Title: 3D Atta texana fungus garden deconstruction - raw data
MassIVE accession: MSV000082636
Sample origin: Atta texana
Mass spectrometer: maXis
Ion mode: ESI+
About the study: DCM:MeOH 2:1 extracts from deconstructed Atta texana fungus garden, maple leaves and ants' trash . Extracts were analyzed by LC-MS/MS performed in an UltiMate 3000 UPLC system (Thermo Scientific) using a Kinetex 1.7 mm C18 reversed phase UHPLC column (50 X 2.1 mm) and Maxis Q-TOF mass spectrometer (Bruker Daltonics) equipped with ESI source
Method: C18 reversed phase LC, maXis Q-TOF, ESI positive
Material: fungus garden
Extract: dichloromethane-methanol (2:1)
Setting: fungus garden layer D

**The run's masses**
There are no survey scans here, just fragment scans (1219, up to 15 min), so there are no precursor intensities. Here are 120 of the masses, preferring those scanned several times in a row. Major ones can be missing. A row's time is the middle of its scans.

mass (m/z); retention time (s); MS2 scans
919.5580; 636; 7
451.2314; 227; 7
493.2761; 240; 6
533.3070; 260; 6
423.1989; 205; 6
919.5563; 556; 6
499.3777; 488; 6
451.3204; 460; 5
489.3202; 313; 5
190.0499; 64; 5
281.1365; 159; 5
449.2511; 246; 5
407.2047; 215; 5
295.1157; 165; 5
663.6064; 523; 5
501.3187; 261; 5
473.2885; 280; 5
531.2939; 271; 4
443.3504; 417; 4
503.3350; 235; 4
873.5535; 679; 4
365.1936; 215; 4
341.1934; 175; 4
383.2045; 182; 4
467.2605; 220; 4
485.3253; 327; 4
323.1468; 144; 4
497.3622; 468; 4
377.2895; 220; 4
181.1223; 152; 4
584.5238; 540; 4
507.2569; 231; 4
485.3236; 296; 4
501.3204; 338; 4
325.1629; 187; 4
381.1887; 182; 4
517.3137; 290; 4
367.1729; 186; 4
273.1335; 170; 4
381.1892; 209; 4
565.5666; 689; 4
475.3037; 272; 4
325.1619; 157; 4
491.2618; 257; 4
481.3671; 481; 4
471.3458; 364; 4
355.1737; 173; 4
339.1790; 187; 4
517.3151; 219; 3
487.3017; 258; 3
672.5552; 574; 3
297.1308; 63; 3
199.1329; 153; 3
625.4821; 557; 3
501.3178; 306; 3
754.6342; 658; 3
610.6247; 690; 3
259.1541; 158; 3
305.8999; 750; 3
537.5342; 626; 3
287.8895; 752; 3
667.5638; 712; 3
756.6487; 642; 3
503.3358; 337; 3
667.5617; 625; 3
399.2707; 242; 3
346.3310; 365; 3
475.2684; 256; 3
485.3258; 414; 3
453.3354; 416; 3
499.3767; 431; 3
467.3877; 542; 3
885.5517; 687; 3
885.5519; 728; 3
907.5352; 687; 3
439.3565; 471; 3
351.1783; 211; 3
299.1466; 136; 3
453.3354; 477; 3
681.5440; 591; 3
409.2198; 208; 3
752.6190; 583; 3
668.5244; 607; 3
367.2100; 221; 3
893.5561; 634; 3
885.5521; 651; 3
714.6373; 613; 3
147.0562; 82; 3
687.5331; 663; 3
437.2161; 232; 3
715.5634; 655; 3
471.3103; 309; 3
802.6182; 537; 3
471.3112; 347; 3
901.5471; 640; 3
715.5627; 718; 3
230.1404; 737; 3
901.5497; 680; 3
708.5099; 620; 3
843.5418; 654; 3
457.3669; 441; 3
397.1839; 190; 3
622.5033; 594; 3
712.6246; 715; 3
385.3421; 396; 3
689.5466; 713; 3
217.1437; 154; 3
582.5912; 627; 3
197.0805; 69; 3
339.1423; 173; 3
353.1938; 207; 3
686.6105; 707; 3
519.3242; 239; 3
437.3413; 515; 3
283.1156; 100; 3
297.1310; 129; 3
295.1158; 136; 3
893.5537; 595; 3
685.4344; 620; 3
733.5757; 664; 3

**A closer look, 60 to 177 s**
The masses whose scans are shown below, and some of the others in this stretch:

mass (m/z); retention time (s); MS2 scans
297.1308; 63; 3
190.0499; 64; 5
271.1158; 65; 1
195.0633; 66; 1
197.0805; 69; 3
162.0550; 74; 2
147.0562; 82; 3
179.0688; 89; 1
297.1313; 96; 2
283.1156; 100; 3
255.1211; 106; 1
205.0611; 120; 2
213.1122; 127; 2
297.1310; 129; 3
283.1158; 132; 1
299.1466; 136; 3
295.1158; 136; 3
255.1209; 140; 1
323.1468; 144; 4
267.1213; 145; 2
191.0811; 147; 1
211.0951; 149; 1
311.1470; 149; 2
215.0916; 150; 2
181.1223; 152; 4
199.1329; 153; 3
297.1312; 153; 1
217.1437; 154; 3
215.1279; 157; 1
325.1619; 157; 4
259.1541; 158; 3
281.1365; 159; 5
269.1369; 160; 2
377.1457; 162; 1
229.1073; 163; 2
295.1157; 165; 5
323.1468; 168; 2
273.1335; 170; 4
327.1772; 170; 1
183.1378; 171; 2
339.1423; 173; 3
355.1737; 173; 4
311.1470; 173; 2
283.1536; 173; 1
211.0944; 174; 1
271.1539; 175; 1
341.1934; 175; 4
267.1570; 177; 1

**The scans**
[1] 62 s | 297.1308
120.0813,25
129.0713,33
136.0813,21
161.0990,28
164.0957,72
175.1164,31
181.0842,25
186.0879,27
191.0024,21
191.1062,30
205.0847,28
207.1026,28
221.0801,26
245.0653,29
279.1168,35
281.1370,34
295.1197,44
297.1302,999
Small ions: 120.0813 C8H10N+. Often a marker: 120.0813 (phenylalanine immonium); isomers are possible.

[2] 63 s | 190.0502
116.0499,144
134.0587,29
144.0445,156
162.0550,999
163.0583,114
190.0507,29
[M+H]+ of C10H7NO3, probably Kynurenic acid, O=C(O)c1cc(=O)c2ccccc2[nH]1. (p = 0.80).
Peak formulas, by exact mass:
  190.0507 C10H8NO3+ (precursor)
  162.0550 C9H8NO2+ (CO lost)
  144.0445 C9H6NO+ (CH2O2 lost)
  116.0499 C8H6N+ (C2H2O3 lost)
Chance of each structure for C10H7NO3 [M+H]+:
  0.80 Kynurenic acid, O=C(O)c1cc(=O)c2ccccc2[nH]1
  0.05 8-hydroxy-2-quinolinecarboxylic acid, O=C(O)c1ccc2cccc(O)c2n1
  0.15 other

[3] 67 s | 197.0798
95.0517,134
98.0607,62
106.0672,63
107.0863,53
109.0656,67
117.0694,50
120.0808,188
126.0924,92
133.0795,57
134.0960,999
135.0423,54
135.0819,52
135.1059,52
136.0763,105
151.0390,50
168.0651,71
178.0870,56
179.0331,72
Small ions: 136.0763 C8H10NO+, 134.0960 C9H12N+, 120.0808 C8H10N+, 117.0694 C9H9+. Often a marker: 120.0808 (phenylalanine immonium); isomers are possible.

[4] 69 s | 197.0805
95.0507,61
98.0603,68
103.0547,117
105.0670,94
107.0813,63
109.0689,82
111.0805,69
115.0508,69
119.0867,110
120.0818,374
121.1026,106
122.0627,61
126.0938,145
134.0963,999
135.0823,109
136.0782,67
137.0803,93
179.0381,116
Small ions: 134.0963 C9H12N+, 111.0805 C7H11O+, 107.0813 C3H11N2O2+, 103.0547 C8H7+.

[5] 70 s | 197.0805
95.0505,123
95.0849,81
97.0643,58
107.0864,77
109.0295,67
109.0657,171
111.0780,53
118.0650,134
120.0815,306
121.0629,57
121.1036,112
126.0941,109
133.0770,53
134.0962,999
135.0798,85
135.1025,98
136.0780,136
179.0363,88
Small ions: 134.0962 C9H12N+, 120.0815 C8H10N+, 118.0650 C8H8N+, 95.0849 C7H11+. Often a marker: 120.0815 (phenylalanine immonium); isomers are possible.

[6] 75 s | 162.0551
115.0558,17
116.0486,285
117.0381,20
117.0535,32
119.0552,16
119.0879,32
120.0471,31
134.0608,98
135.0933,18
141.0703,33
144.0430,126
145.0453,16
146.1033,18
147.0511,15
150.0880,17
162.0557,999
C9H8NO2+; most likely C9H7NO2 as [M+H]+. No structure assigned. This scan alone may not settle the call. (p = 0.88).
Peak formulas, by exact mass:
  162.0557 C9H8NO2+ (precursor)
  134.0608 C8H8NO+ (CO lost)
  116.0486 C8H6N+ (CH2O2 lost)
Chance of each structure for C9H7NO2 [M+H]+:
  0.23 2,8-Quinolinediol, O=c1ccc2cccc(O)c2[nH]1
  0.07 3-hydroxy-1H-quinolin-2-one, O=c1[nH]c2ccccc2cc1O
  0.04 2,4-Quinolinediol, Oc1cc(O)c2ccccc2n1
  0.66 other

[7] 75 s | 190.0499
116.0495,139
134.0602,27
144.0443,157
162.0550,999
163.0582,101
[M+H]+ of C10H7NO3, probably Kynurenic acid, O=C(O)c1cc(=O)c2ccccc2[nH]1. (p = 0.80).
Peak formulas, by exact mass:
  162.0550 C9H8NO2+ (CO lost)
  144.0443 C9H6NO+ (CH2O2 lost)
  116.0495 C8H6N+ (C2H2O3 lost)
Chance of each structure for C10H7NO3 [M+H]+:
  0.80 Kynurenic acid, O=C(O)c1cc(=O)c2ccccc2[nH]1
  0.05 8-hydroxy-2-quinolinecarboxylic acid, O=C(O)c1ccc2cccc(O)c2n1
  0.15 other

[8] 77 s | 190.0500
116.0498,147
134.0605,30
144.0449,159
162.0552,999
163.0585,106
[M+H]+ of C10H7NO3, probably Kynurenic acid, O=C(O)c1cc(=O)c2ccccc2[nH]1. (p = 0.80). Likely class: Quinolines and derivatives.
Peak formulas, by exact mass:
  162.0552 C9H8NO2+ (CO lost)
  144.0449 C9H6NO+ (CH2O2 lost)
  116.0498 C8H6N+ (C2H2O3 lost)
Chance of each structure for C10H7NO3 [M+H]+:
  0.80 Kynurenic acid, O=C(O)c1cc(=O)c2ccccc2[nH]1
  0.05 8-hydroxy-2-quinolinecarboxylic acid, O=C(O)c1ccc2cccc(O)c2n1
  0.15 other

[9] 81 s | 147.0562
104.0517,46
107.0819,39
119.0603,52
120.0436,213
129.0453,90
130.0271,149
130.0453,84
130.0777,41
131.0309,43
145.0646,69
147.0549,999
Precursor loses H2O to 129.0453, CO to 119.0603, HNCO to 104.0517. Small ions: 119.0603 C7H7N2+.

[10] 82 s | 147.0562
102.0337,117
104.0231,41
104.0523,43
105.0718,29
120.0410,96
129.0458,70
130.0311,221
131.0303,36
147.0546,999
Precursor loses H2O to 129.0458, CH3NO to 102.0337. Small ions: 102.0337 C7H4N+.

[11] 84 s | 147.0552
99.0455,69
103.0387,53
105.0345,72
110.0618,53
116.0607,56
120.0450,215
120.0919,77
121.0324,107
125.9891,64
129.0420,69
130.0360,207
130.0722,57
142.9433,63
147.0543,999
C8H7N2O+; most likely C8H6N2O as [M+H]+. No structure assigned.

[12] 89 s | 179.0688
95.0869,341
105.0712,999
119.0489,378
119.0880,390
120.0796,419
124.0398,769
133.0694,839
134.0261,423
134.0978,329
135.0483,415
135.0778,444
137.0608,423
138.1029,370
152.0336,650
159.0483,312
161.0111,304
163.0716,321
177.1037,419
Precursor loses C2H4O2 to 119.0489. Small ions: 124.0398 C6H6NO2+.

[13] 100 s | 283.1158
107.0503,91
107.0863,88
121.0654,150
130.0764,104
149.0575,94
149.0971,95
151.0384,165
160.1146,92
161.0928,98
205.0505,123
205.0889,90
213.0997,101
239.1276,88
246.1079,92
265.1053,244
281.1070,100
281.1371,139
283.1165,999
Best ion formula, uncertain: C12H20NaO6+. This scan alone may not settle the call.

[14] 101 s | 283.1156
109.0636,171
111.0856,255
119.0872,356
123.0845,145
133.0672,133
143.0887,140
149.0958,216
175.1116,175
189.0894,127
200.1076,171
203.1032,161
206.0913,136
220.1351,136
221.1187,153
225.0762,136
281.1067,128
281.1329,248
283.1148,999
Best ion formula, uncertain: C12H20NaO6+. This scan alone may not settle the call.

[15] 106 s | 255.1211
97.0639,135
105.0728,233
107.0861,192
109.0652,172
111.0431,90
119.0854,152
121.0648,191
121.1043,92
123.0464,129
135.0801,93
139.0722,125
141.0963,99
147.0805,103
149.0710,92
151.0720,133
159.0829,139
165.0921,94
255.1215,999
Small ions: 121.0648 C8H9O+, 119.0854 C9H11+, 109.0652 C7H9O+.

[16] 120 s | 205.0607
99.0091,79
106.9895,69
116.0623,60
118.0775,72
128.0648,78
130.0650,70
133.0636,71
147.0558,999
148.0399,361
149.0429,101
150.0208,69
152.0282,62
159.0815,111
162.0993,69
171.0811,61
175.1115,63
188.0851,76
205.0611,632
[M+H]+ of C10H8N2O3; a weak lead is O=C(O)Cn1cnc2ccccc2c1=O or something close to it. (p = 0.62).
Peak formulas, by exact mass:
  205.0611 C10H9N2O3+ (precursor)
  148.0399 C8H6NO2+ (C2H3NO lost)
  147.0558 C8H7N2O+ (C2H2O2 lost)
  130.0650 C9H8N+ (CHNO3 lost)
Chance of each structure for C10H8N2O3 [M+H]+:
  0.43 O=C(O)Cn1cnc2ccccc2c1=O
  0.57 other

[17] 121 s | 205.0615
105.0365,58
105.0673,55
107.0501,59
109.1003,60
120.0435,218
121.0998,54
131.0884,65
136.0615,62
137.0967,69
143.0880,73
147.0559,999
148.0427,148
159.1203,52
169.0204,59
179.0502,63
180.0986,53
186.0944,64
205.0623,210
[M+H]+ of C10H8N2O3; a weak lead is O=C(O)Cn1cnc2ccccc2c1=O or something close to it. This scan alone may not settle the call. (p = 0.58).
Peak formulas, by exact mass:
  205.0623 C10H9N2O3+ (precursor)
  147.0559 C8H7N2O+ (C2H2O2 lost)
  120.0435 C7H6NO+ (C3H3NO2 lost)
Chance of each structure for C10H8N2O3 [M+H]+:
  0.35 O=C(O)Cn1cnc2ccccc2c1=O
  0.65 other

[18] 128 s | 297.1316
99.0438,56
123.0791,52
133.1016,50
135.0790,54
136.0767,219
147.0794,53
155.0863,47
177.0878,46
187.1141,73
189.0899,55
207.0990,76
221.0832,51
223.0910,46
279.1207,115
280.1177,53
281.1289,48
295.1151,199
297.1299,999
Precursor loses H2O to 279.1207, C6H10O5 to 135.0790.

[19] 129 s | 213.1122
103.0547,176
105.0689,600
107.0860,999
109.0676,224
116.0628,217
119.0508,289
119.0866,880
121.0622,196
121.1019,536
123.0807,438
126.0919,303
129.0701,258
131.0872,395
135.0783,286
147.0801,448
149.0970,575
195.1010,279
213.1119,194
Ion formula C11H17O4+; adduct and structure open. This scan alone may not settle the call.

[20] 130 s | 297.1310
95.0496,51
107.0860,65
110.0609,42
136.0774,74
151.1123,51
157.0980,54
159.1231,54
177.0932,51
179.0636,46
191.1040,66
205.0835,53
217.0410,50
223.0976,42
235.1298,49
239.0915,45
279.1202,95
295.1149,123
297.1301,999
Precursor loses H2O to 279.1202. Small ions: 159.1231 C6H15N4O+, 151.1123 C10H15O+, 107.0860 C8H11+, 95.0496 C6H7O+.

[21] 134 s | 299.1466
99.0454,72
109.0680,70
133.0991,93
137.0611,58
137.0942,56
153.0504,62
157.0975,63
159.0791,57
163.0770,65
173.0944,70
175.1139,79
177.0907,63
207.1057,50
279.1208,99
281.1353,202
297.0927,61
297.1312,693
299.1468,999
Best ion formula, uncertain: C13H24NaO6+. This scan alone may not settle the call.

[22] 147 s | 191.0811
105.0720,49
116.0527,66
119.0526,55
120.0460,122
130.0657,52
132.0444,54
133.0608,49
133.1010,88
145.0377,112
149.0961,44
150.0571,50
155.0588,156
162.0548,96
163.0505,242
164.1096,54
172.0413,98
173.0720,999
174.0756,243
C10H11N2O2+; most likely C10H10N2O2 as [M+H]+. No structure assigned.

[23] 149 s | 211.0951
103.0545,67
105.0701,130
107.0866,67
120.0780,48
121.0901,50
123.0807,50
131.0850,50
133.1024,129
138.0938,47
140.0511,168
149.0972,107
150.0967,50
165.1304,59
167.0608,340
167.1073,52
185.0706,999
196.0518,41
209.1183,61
Small ions: 105.0701 C8H9+, 103.0545 C8H7+.

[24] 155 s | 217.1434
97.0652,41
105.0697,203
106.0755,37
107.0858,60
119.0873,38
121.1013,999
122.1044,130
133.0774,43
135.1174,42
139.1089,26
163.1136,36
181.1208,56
C11H21O4+; most likely C11H20O4 as [M+H]+. No structure assigned. (p = 0.97).
Peak formulas, by exact mass:
  107.0858 C8H11+
  105.0697 C8H9+
  97.0652 C6H9O+ (C5H12O3 lost)

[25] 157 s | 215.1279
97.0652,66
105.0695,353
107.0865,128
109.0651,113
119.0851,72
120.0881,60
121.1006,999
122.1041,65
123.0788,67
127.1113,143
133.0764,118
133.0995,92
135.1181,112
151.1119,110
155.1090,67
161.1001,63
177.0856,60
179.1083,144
Best ion formula, uncertain: C11H19O4+. (p = 0.81).
Peak formulas, by exact mass:
  151.1119 C10H15O+ (CH2O2 + H2O lost)
  127.1113 C8H15O+ (C3H4O3 lost)
  119.0851 C9H11+
  109.0651 C7H9O+ (C4H10O3 lost)
  105.0695 C8H9+
  97.0652 C6H9O+ (C5H10O3 lost)

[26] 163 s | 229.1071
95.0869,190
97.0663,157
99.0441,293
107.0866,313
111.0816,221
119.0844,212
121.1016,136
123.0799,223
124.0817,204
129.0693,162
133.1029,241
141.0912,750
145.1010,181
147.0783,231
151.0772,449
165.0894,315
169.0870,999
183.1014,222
Best ion formula, uncertain: C11H17O5+. This spectrum alone may not be enough to confirm it.

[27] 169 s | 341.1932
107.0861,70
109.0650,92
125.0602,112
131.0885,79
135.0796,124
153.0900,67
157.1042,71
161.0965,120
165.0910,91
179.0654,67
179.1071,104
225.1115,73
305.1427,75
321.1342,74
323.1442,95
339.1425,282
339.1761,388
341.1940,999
Small ions: 125.0602 C7H9O2+, 109.0650 C7H9O+, 107.0861 C8H11+.

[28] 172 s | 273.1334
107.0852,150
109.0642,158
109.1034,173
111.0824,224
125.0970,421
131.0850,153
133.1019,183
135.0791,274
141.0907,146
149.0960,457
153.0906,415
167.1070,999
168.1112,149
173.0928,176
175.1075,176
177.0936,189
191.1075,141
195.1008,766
Ion formula C13H21O6+; adduct and structure open. Another ion of the same compound would help confirm this. (p = 0.96).
Peak formulas, by exact mass:
  195.1008 C11H15O3+ (C2H6O3 lost)
  167.1070 C10H15O2+ (C3H6O4 lost)
  153.0906 C9H13O2+ (C4H8O4 lost)
  149.0960 C10H13O+ (C3H8O5 lost)
  141.0907 C8H13O2+ (C5H8O4 lost)
  131.0850 C10H11+
  109.0642 C7H9O+ (C6H12O5 lost)
  107.0852 C8H11+ (C5H10O6 lost)

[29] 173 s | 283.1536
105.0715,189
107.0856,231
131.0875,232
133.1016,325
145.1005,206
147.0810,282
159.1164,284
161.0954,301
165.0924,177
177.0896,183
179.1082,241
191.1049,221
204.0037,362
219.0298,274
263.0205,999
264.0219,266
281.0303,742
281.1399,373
Best ion formula, uncertain: C15H23O5+.

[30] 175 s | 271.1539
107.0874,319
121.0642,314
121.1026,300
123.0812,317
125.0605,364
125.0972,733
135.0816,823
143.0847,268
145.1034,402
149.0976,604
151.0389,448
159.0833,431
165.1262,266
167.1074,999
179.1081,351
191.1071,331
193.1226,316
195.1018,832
Best ion formula, uncertain: C14H23O5+. This spectrum alone may not be enough to confirm it.

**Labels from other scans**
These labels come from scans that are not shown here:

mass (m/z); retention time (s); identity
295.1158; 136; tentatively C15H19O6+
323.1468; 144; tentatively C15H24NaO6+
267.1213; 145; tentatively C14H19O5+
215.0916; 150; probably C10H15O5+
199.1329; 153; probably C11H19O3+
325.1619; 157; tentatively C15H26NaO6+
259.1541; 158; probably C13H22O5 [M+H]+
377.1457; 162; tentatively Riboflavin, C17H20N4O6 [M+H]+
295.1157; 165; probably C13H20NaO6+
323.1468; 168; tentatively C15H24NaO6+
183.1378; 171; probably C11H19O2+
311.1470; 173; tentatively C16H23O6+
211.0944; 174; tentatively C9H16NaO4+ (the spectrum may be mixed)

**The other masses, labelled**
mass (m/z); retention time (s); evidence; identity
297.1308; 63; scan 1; unknown
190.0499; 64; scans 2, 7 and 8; likely Kynurenic acid, C10H7NO3 [M+H]+
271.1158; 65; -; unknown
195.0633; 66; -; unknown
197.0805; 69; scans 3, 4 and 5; unknown
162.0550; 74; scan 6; probably C9H7NO2 [M+H]+
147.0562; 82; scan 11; probably C8H6N2O [M+H]+
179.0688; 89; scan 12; unknown
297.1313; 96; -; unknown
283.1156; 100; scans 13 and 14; tentatively C12H20NaO6+
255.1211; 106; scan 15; unknown
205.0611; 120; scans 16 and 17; tentatively O=C(O)Cn1cnc2ccccc2c1=O or an isomer, C10H8N2O3 [M+H]+
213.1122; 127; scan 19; probably C11H17O4+
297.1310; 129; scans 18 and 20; unknown
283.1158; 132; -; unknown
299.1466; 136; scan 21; tentatively C13H24NaO6+
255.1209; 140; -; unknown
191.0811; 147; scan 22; probably C10H10N2O2 [M+H]+
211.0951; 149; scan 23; unknown
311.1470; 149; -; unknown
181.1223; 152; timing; probably [M+H-2H2O]+ of the molecule that gives 217.1437 (C11H20O4)
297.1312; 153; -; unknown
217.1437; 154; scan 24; probably C11H20O4 [M+H]+
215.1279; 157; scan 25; tentatively C11H19O4+
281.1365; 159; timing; probably [M+Na]+ of the molecule that gives 259.1541 (C13H22O5)
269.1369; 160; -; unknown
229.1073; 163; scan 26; tentatively C11H17O5+
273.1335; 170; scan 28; probably C13H21O6+
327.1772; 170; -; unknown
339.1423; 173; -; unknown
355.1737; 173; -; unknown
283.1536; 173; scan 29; tentatively C15H23O5+
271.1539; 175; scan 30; tentatively C14H23O5+
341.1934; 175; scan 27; unknown
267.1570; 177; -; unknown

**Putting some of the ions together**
- At 154 s, 2 masses probably come from one molecule, C11H20O4: 217.1437 [M+H]+ and 181.1223 [M+H-2H2O]+.
- At 158 s, 2 masses probably come from one molecule, C13H22O5: 259.1541 [M+H]+ and 281.1365 [M+Na]+.